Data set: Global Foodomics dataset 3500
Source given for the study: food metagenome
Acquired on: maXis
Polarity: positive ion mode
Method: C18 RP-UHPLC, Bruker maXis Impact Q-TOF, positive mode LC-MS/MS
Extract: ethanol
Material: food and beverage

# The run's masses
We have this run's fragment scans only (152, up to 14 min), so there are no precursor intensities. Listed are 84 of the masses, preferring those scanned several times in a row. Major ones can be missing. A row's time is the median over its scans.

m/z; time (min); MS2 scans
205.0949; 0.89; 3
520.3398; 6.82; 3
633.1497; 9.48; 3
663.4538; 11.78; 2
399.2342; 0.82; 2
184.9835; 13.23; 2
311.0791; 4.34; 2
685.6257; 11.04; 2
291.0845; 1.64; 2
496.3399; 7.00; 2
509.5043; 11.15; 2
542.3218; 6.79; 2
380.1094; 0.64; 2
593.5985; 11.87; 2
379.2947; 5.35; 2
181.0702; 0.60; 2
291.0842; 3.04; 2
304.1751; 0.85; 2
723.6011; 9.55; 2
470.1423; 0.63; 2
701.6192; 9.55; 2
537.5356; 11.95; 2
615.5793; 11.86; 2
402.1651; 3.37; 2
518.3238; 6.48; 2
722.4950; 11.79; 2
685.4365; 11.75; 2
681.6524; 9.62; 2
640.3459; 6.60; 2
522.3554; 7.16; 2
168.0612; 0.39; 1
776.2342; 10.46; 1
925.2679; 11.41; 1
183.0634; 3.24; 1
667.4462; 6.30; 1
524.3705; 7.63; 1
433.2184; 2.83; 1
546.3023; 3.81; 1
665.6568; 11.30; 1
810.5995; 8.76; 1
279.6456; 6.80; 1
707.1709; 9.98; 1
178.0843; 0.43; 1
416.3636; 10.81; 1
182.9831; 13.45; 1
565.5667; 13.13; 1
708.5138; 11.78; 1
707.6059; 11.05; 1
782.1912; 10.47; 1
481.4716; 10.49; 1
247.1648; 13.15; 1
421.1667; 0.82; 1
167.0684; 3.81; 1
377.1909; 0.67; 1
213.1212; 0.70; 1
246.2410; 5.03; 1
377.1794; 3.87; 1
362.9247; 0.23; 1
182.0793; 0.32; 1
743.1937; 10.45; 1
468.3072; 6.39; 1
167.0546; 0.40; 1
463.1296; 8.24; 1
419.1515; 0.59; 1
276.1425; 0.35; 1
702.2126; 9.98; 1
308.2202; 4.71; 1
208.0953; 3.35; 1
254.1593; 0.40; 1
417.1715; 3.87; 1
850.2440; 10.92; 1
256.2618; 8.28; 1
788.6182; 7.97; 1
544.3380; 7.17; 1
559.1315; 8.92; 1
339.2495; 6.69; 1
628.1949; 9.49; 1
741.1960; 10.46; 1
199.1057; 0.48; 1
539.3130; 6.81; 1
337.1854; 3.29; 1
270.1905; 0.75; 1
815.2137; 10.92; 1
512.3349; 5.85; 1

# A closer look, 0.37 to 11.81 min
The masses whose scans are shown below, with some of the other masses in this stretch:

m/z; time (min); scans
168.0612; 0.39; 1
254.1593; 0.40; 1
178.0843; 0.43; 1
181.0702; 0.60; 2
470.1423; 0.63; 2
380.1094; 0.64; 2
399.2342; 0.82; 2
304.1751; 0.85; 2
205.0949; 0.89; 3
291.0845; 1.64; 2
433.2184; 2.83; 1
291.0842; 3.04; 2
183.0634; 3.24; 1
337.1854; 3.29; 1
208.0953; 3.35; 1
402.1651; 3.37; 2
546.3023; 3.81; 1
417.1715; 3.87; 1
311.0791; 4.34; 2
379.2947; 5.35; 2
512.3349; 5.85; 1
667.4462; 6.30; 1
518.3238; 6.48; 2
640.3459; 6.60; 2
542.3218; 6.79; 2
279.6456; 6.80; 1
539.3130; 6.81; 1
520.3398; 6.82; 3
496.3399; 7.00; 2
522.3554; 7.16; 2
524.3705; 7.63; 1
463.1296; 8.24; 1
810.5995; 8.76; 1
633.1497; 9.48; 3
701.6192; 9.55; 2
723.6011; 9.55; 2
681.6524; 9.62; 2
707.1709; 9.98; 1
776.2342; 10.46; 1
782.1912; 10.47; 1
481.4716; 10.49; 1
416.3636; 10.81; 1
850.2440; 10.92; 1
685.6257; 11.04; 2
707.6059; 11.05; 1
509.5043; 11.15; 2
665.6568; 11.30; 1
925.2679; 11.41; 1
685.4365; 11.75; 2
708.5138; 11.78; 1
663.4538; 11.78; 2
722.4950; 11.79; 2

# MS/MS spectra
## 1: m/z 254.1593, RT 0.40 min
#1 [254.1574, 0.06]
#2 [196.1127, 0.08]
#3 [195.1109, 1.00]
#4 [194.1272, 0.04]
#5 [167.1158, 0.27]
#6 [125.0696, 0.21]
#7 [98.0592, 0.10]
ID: Tentatively Verpacamide A, NC(N)=NCCCC1NC(=O)C2CCCN2C1=O or a related isomer (C11H19N5O2, [M+H]+). Confidence 0.68.
Peak assignments:
- 98.0592 C5H8NO+
- 125.0696 C6H9N2O+
- 167.1158 C9H15N2O+ (loss of C2H5N3O)
- 195.1109 C10H15N2O2+ (loss of CH5N3)
- 254.1574 C11H20N5O2+ (precursor)

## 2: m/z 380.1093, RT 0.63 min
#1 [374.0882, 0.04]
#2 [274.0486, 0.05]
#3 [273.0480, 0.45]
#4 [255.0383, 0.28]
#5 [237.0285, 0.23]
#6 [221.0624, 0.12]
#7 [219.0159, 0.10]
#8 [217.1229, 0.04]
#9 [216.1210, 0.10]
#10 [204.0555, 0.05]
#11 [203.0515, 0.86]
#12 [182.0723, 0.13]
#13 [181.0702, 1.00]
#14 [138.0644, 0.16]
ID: Ranked ion formulas (unconfirmed): C16H18N3O8+ 0.18; C14H23NO9P+ 0.12.

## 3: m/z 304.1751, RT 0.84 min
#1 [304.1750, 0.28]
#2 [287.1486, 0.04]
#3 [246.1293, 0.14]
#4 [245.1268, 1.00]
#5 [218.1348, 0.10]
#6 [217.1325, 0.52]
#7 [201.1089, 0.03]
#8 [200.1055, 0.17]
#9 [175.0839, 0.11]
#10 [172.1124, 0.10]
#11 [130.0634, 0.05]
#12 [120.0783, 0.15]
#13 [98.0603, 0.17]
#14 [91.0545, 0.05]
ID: Likely N=C(N)NCCCC1NC(=O)C(Cc2ccccc2)NC1=O or a close isomer (C15H21N5O2, [M+H]+). Confidence 0.74. Likely class: Carboxylic acids and derivatives.
Peak assignments:
- 91.0545 C7H7+
- 98.0603 C5H8NO+
- 120.0783 C8H10N+
- 130.0634 C9H8N+
- 175.0839 C10H11N2O+
- 200.1055 C13H14NO+
- 217.1325 C13H17N2O+ (loss of C2H5N3O)
- 245.1268 C14H17N2O2+ (loss of CH5N3)
- 304.1750 C15H22N5O2+ (precursor)

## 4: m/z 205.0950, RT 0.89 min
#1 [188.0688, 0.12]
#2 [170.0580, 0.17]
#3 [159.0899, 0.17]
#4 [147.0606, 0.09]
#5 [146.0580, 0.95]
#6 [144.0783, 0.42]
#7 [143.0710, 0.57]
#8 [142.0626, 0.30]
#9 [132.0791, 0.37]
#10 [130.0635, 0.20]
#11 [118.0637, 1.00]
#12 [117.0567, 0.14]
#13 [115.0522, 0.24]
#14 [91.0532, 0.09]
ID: [M+H]+ of C11H12N2O2, probably Tryptophan, NC(Cc1c[nH]c2ccccc12)C(=O)O. Confidence 0.72.
Peak assignments:
- 91.0532 C7H7+
- 115.0522 C9H7+ (loss of C2H6N2O2)
- 118.0637 C8H8N+ (piece *c1c[nH]c2ccccc12)
- 130.0635 C9H8N+ indolylmethyl (quinolinium)
- 132.0791 C9H10N+ (piece *Cc1c[nH]c2ccccc12)
- 142.0626 C10H8N+ (loss of CH5NO2)
- 144.0783 C10H10N+ (loss of CH3NO2)
- 146.0580 C9H8NO+ (loss of C2H5NO)
- 159.0899 C10H11N2+ tryptophan immonium
- 170.0580 C11H8NO+ (loss of H2O + NH3)
- 188.0688 C11H10NO2+ (loss of NH3)
Candidates for C11H12N2O2 [M+H]+, with the chance of each:
- 0.72 Tryptophan, NC(Cc1c[nH]c2ccccc12)C(=O)O
- 0.28 other

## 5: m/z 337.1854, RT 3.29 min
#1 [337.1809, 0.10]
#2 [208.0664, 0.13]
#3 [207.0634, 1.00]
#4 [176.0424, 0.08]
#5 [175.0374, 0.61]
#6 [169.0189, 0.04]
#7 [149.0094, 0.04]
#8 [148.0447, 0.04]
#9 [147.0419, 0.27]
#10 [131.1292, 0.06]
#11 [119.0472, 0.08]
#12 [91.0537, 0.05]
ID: Tentatively Sinapoylagmatine, COc1cc(C=CC(=O)NCCCCN=C(N)N)cc(OC)c1O (C16H24N4O4, [M+H]+). Confidence 0.66. Likely class: Cinnamic acids and derivatives.
Peak assignments:
- 91.0537 C7H7+
- 119.0472 C8H7O+
- 147.0419 C9H7O2+
- 175.0374 C10H7O3+
- 207.0634 C11H11O4+
- 337.1809 C16H25N4O4+ (precursor)
Candidates for C16H24N4O4 [M+H]+, with the chance of each:
- 0.66 Sinapoylagmatine, COc1cc(C=CC(=O)NCCCCN=C(N)N)cc(OC)c1O
- 0.34 other

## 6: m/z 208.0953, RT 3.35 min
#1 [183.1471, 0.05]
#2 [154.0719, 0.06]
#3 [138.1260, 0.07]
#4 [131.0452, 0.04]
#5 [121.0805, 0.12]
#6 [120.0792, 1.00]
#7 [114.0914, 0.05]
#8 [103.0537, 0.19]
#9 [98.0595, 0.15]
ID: [M+H]+ of C11H13NO3, probably N-acetylphenylalanine, CC(=O)NC(Cc1ccccc1)C(=O)O. Confidence 0.88.
Peak assignments:
- 98.0595 C5H8NO+
- 103.0537 C8H7+
- 120.0792 C8H10N+ phenylalanine immonium
Candidates for C11H13NO3 [M+H]+, with the chance of each:
- 0.88 N-acetylphenylalanine, CC(=O)NC(Cc1ccccc1)C(=O)O
- 0.12 other

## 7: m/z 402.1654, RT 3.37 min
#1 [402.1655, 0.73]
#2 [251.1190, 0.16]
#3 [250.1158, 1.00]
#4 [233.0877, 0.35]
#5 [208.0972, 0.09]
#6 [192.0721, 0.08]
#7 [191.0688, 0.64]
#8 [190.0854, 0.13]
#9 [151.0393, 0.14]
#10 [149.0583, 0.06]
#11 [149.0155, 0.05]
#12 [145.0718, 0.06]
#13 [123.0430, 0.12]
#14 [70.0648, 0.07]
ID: Likely formula C20H23N3O6 ([M+H]+, ion C20H24N3O6+). Confidence 0.78.
Peak assignments:
- 70.0648 C4H8N+
- 123.0430 C7H7O2+
- 149.0583 C9H9O2+
- 190.0854 C11H12NO2+
- 191.0688 C11H11O3+
- 233.0877 C12H13N2O3+
- 250.1158 C12H16N3O3+
- 402.1655 C20H24N3O6+ (precursor)

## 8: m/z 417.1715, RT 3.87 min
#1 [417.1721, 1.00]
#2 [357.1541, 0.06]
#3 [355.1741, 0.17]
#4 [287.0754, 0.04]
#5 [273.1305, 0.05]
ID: Ion formula C17H30NaO10+; adduct and structure open. This scan alone may not settle the call.

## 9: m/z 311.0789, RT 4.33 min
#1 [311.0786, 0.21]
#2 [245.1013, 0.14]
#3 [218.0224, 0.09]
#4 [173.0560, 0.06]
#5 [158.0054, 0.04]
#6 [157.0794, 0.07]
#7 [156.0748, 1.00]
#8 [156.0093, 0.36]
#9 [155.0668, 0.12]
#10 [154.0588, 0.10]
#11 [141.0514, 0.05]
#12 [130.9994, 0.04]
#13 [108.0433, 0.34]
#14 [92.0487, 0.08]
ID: [M+H]+ of C12H14N4O4S, probably Sulfadimethoxine, COc1cc(NS(=O)(=O)c2ccc(N)cc2)nc(OC)n1. Confidence 0.79.
Peak assignments:
- 92.0487 C6H6N+ (piece *c1ccc(N)cc1)
- 108.0433 C6H6NO+
- 154.0588 C6H8N3O2+ (piece *Nc1cc(OC)nc(OC)n1)
- 156.0093 C6H6NO2S+ (piece *S(=O)(=O)c1ccc(N)cc1)
- 156.0748 C6H10N3O2+ (piece *Nc1cc(OC)nc(OC)n1)
- 245.1013 C12H13N4O2+ (loss of H2O2S)
- 311.0786 C12H15N4O4S+ (precursor)
Candidates for C12H14N4O4S [M+H]+, with the chance of each:
- 0.79 Sulfadimethoxine, COc1cc(NS(=O)(=O)c2ccc(N)cc2)nc(OC)n1
- 0.09 sulphamoprine, COc1cc(OC)nc(NS(=O)(=O)c2ccc(N)cc2)n1
- 0.05 Sulfadoxine, COc1ncnc(NS(=O)(=O)c2ccc(N)cc2)c1OC
- 0.07 other

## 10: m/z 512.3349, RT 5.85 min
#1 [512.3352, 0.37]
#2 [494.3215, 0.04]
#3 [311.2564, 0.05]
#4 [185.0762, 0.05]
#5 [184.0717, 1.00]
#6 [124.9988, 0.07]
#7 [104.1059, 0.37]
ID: A weak lead: LPC 16:0;O, C24H50NO8P, [M+H]+. Confidence 0.99.
Peak assignments:
- 104.1059 C5H14NO+
- 124.9988 C2H6O4P+
- 311.2564 C19H35O3+
- 494.3215 C24H49NO7P+ (loss of H2O)
- 512.3352 C24H51NO8P+ (precursor)

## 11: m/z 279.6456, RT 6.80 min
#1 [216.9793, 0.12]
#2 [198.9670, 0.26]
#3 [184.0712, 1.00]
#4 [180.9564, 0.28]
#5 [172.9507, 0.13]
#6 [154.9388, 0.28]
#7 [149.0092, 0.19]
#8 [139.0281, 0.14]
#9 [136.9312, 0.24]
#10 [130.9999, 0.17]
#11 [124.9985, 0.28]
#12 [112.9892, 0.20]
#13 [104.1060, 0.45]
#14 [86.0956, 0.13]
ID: Reads as inorganic or metal-containing ion. This scan alone may not settle the call. Confidence 0.77.

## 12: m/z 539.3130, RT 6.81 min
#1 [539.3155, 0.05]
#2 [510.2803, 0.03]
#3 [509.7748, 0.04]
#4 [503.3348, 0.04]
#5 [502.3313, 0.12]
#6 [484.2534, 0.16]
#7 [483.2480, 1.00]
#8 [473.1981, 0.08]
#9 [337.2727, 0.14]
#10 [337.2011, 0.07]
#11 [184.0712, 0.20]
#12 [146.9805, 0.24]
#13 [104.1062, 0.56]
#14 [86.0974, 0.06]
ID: Losses from the precursor: C4H8 to 483.2480. Small ions: 104.1062 C5H14NO+, 86.0974 C5H12N+. Often a marker: 104.1062 (choline); isomers are possible.

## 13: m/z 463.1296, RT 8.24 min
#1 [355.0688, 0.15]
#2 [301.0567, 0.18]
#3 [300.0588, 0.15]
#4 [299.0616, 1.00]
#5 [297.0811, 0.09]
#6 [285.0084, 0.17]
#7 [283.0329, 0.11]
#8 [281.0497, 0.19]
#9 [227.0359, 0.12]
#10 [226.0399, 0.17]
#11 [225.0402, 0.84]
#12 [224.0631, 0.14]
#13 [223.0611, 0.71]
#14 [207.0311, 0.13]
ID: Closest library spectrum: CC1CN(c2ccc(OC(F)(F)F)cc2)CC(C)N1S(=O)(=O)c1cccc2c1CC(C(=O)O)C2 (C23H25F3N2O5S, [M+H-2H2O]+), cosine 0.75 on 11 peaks; too weak to name it.

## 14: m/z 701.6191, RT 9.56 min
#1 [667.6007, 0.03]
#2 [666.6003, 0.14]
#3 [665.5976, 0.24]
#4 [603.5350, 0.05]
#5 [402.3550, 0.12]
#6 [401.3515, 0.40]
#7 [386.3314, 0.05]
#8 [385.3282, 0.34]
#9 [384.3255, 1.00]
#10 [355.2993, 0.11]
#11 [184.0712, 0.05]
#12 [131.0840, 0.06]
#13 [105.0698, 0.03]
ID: Best ion formula, uncertain: C44H81N2O4+. Confidence 0.67.
Peak assignments:
- 131.0840 C10H11+
- 355.2993 C25H39O+
- 384.3255 C26H42NO+
- 401.3515 C26H45N2O+
- 665.5976 C44H77N2O2+ (loss of 2 H2O)
Candidates for C44H80N2O4 [M+H]+, with the chance of each:
- 0.28 CCCCCCC(O)CCCCCCCCCCC(=O)NCc1cccc(CNC(=O)CCCCCCCCCCC(O)CCCCCC)c1
- 0.17 CCCCCCC(O)CCCCCCCCCCC(=O)NCc1ccc(CNC(=O)CCCCCCCCCCC(O)CCCCCC)cc1
- 0.03 CCCCCCCC(O)CCCCCCCCCC(=O)NCc1cccc(CNC(=O)CCCCCCCCCC(O)CCCCCCC)c1
- 0.52 other

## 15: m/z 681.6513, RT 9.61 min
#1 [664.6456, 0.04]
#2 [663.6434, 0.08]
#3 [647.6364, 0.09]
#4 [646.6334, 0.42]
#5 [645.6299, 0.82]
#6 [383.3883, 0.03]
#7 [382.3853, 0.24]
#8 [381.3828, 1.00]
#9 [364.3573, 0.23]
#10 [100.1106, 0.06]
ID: Tentatively CCCCCCC(O)CCCCCCCCCCC(=O)NCCCCCCNC(=O)CCCCCCCCCCC(O)CCCCCC or a related isomer (C42H84N2O4, [M+H]+). Confidence 0.51.
Peak assignments:
- 100.1106 C6H14N+
- 364.3573 C24H46NO+
- 381.3828 C24H49N2O+
- 645.6299 C42H81N2O2+ (loss of 2 H2O)

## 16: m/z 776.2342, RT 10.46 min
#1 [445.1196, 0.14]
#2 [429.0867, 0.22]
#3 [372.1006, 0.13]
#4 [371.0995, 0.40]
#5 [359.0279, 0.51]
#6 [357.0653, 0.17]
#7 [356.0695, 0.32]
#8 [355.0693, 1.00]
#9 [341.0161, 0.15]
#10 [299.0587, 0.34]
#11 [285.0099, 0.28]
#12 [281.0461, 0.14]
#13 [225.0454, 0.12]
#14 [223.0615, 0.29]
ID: Reads as siloxane background ion. Confidence 0.95.

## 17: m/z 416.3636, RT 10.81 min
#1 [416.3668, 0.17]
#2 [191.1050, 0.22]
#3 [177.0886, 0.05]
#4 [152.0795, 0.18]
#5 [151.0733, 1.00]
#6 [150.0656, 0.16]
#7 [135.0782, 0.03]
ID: Ranked ion formulas (unconfirmed): C26H46N3O+ 0.60; C24H51NO2P+ 0.36. Top candidate: [M+H]+ of C26H45N3O.

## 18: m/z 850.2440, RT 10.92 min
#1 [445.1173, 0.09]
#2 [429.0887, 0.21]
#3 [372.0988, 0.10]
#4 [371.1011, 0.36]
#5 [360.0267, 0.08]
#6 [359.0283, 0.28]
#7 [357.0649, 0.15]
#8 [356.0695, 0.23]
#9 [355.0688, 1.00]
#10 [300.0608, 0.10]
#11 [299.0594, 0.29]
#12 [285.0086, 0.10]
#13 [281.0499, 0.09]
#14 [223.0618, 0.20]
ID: Reads as siloxane background ion. Confidence 0.95.

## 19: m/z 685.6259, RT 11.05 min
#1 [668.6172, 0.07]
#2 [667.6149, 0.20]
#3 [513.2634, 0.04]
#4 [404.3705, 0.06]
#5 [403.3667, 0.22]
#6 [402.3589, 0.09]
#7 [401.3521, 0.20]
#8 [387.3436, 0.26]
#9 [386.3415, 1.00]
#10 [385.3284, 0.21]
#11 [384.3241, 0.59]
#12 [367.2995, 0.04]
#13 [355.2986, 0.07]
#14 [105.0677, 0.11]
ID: Best ion formula, uncertain: C44H81N2O3+. Confidence 0.59.
Peak assignments:
- 105.0677 C8H9+
- 355.2986 C25H39O+
- 384.3241 C26H42NO+
- 386.3415 C26H44NO+
- 401.3521 C26H45N2O+
- 403.3667 C26H47N2O+
Candidates for C44H80N2O3 [M+H]+, with the chance of each:
- 0.26 CCCCCCCCCCCCCCCCCC(=O)NCc1cccc(CNC(=O)CCCCCCCCCCC(O)CCCCCC)c1
- 0.74 other

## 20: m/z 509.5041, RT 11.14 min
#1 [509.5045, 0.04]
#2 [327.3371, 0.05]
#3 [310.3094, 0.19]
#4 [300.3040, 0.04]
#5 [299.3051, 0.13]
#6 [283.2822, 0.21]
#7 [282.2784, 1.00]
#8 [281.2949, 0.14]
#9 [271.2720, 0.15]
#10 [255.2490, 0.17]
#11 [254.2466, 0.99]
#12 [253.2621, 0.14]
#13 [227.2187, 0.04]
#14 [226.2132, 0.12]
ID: Tentatively N-[2-(tetradecanoylamino)ethyl]hexadecanamide, CCCCCCCCCCCCCCCC(=O)NCCNC(=O)CCCCCCCCCCCCC or a related isomer (C32H64N2O2, [M+H]+). Confidence 0.50.
Peak assignments:
- 226.2132 C14H28NO+
- 253.2621 C16H33N2+
- 254.2466 C16H32NO+
- 271.2720 C16H35N2O+
- 281.2949 C18H37N2+
- 282.2784 C18H36NO+
- 299.3051 C18H39N2O+
- 310.3094 C20H40NO+
- 327.3371 C20H43N2O+
- 509.5045 C32H65N2O2+ (precursor)

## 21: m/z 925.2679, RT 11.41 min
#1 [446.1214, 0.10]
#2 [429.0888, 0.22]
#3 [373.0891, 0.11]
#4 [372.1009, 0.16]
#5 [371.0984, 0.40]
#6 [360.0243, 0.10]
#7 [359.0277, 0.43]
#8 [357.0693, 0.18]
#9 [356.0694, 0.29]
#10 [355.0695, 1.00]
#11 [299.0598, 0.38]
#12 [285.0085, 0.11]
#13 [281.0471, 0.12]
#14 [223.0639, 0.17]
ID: Reads as siloxane background ion. Confidence 0.95.

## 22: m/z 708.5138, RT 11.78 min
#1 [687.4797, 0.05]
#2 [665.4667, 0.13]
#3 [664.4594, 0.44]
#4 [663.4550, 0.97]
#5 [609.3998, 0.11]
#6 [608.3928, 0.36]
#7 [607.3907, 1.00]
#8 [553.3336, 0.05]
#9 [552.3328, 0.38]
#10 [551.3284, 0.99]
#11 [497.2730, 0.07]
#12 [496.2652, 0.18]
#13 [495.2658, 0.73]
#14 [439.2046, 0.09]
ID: Ranked ion formulas (unconfirmed): C37H75NO9P+ 0.26. Losses from the precursor: C2H7N to 663.4550.

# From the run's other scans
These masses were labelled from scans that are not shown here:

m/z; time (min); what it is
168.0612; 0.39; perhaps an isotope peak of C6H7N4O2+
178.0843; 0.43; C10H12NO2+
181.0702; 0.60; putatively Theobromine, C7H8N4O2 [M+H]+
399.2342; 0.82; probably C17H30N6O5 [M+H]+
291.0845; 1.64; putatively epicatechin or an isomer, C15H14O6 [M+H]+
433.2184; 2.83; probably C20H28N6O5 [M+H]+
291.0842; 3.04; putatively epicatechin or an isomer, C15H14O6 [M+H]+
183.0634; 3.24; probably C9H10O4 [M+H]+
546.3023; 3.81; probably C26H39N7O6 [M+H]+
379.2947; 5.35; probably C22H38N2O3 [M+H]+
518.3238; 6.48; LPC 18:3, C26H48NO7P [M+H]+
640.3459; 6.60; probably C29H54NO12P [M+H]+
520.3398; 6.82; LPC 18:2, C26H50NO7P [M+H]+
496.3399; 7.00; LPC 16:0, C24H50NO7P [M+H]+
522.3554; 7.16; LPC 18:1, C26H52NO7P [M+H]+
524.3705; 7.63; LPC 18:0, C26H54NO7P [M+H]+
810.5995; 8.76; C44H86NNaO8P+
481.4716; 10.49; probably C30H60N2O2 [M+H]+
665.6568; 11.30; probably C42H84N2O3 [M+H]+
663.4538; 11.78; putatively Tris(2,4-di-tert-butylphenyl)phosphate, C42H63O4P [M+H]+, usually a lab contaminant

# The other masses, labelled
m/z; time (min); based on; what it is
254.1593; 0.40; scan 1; tentatively Verpacamide A or an isomer, C11H19N5O2 [M+H]+
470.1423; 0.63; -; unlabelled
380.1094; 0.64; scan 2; unlabelled
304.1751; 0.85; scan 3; likely N=C(N)NCCCC1NC(=O)C(Cc2ccccc2)NC1=O or an isomer, C15H21N5O2 [M+H]+
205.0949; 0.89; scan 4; likely Tryptophan, C11H12N2O2 [M+H]+
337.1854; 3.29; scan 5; tentatively Sinapoylagmatine, C16H24N4O4 [M+H]+
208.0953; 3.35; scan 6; likely N-acetylphenylalanine, C11H13NO3 [M+H]+
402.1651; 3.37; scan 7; probably C20H23N3O6 [M+H]+
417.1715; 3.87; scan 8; probably C17H30NaO10+
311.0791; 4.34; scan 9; likely Sulfadimethoxine, C12H14N4O4S [M+H]+, often an added standard
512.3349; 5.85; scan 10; tentatively LPC 16:0;O, C24H50NO8P [M+H]+
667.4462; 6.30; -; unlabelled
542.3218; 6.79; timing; probably [M+Na]+ of the molecule that gives 520.3398 (LPC 18:2)
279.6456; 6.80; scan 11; probably an inorganic or metal-containing ion
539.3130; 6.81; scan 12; unlabelled
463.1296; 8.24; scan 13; unlabelled
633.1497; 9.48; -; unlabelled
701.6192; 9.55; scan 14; tentatively C44H81N2O4+
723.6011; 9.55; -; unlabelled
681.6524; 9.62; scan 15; tentatively CCCCCCC(O)CCCCCCCCCCC(=O)NCCCCCCNC(=O)CCCCCCCCCCC(O)CCCCCC or an isomer, C42H84N2O4 [M+H]+, usually a lab contaminant
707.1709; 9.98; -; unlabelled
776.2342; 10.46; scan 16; probably a siloxane background ion
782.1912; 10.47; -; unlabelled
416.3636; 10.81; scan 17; unlabelled
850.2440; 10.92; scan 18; probably a siloxane background ion
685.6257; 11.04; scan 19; tentatively C44H81N2O3+
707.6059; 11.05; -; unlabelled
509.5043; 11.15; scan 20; tentatively N-[2-(tetradecanoylamino)ethyl]hexadecanamide or an isomer, C32H64N2O2 [M+H]+, usually a lab contaminant
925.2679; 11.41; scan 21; probably a siloxane background ion
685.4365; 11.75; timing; probably [M+Na]+ of the molecule that gives 663.4538 (putatively Tris(2,4-di-tert-butylphenyl)phosphate), usually a lab contaminant
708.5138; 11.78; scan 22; unlabelled
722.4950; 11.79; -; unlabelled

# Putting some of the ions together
- At 6.82 min, 2 masses probably come from one molecule, LPC 18:2 (C26H50NO7P): 520.3398 [M+H]+ and 542.3218 [M+Na]+.
- At 11.78 min, 2 masses probably come from one molecule, putatively Tris(2,4-di-tert-butylphenyl)phosphate (C42H63O4P), usually a lab contaminant: 663.4538 [M+H]+ and 685.4365 [M+Na]+.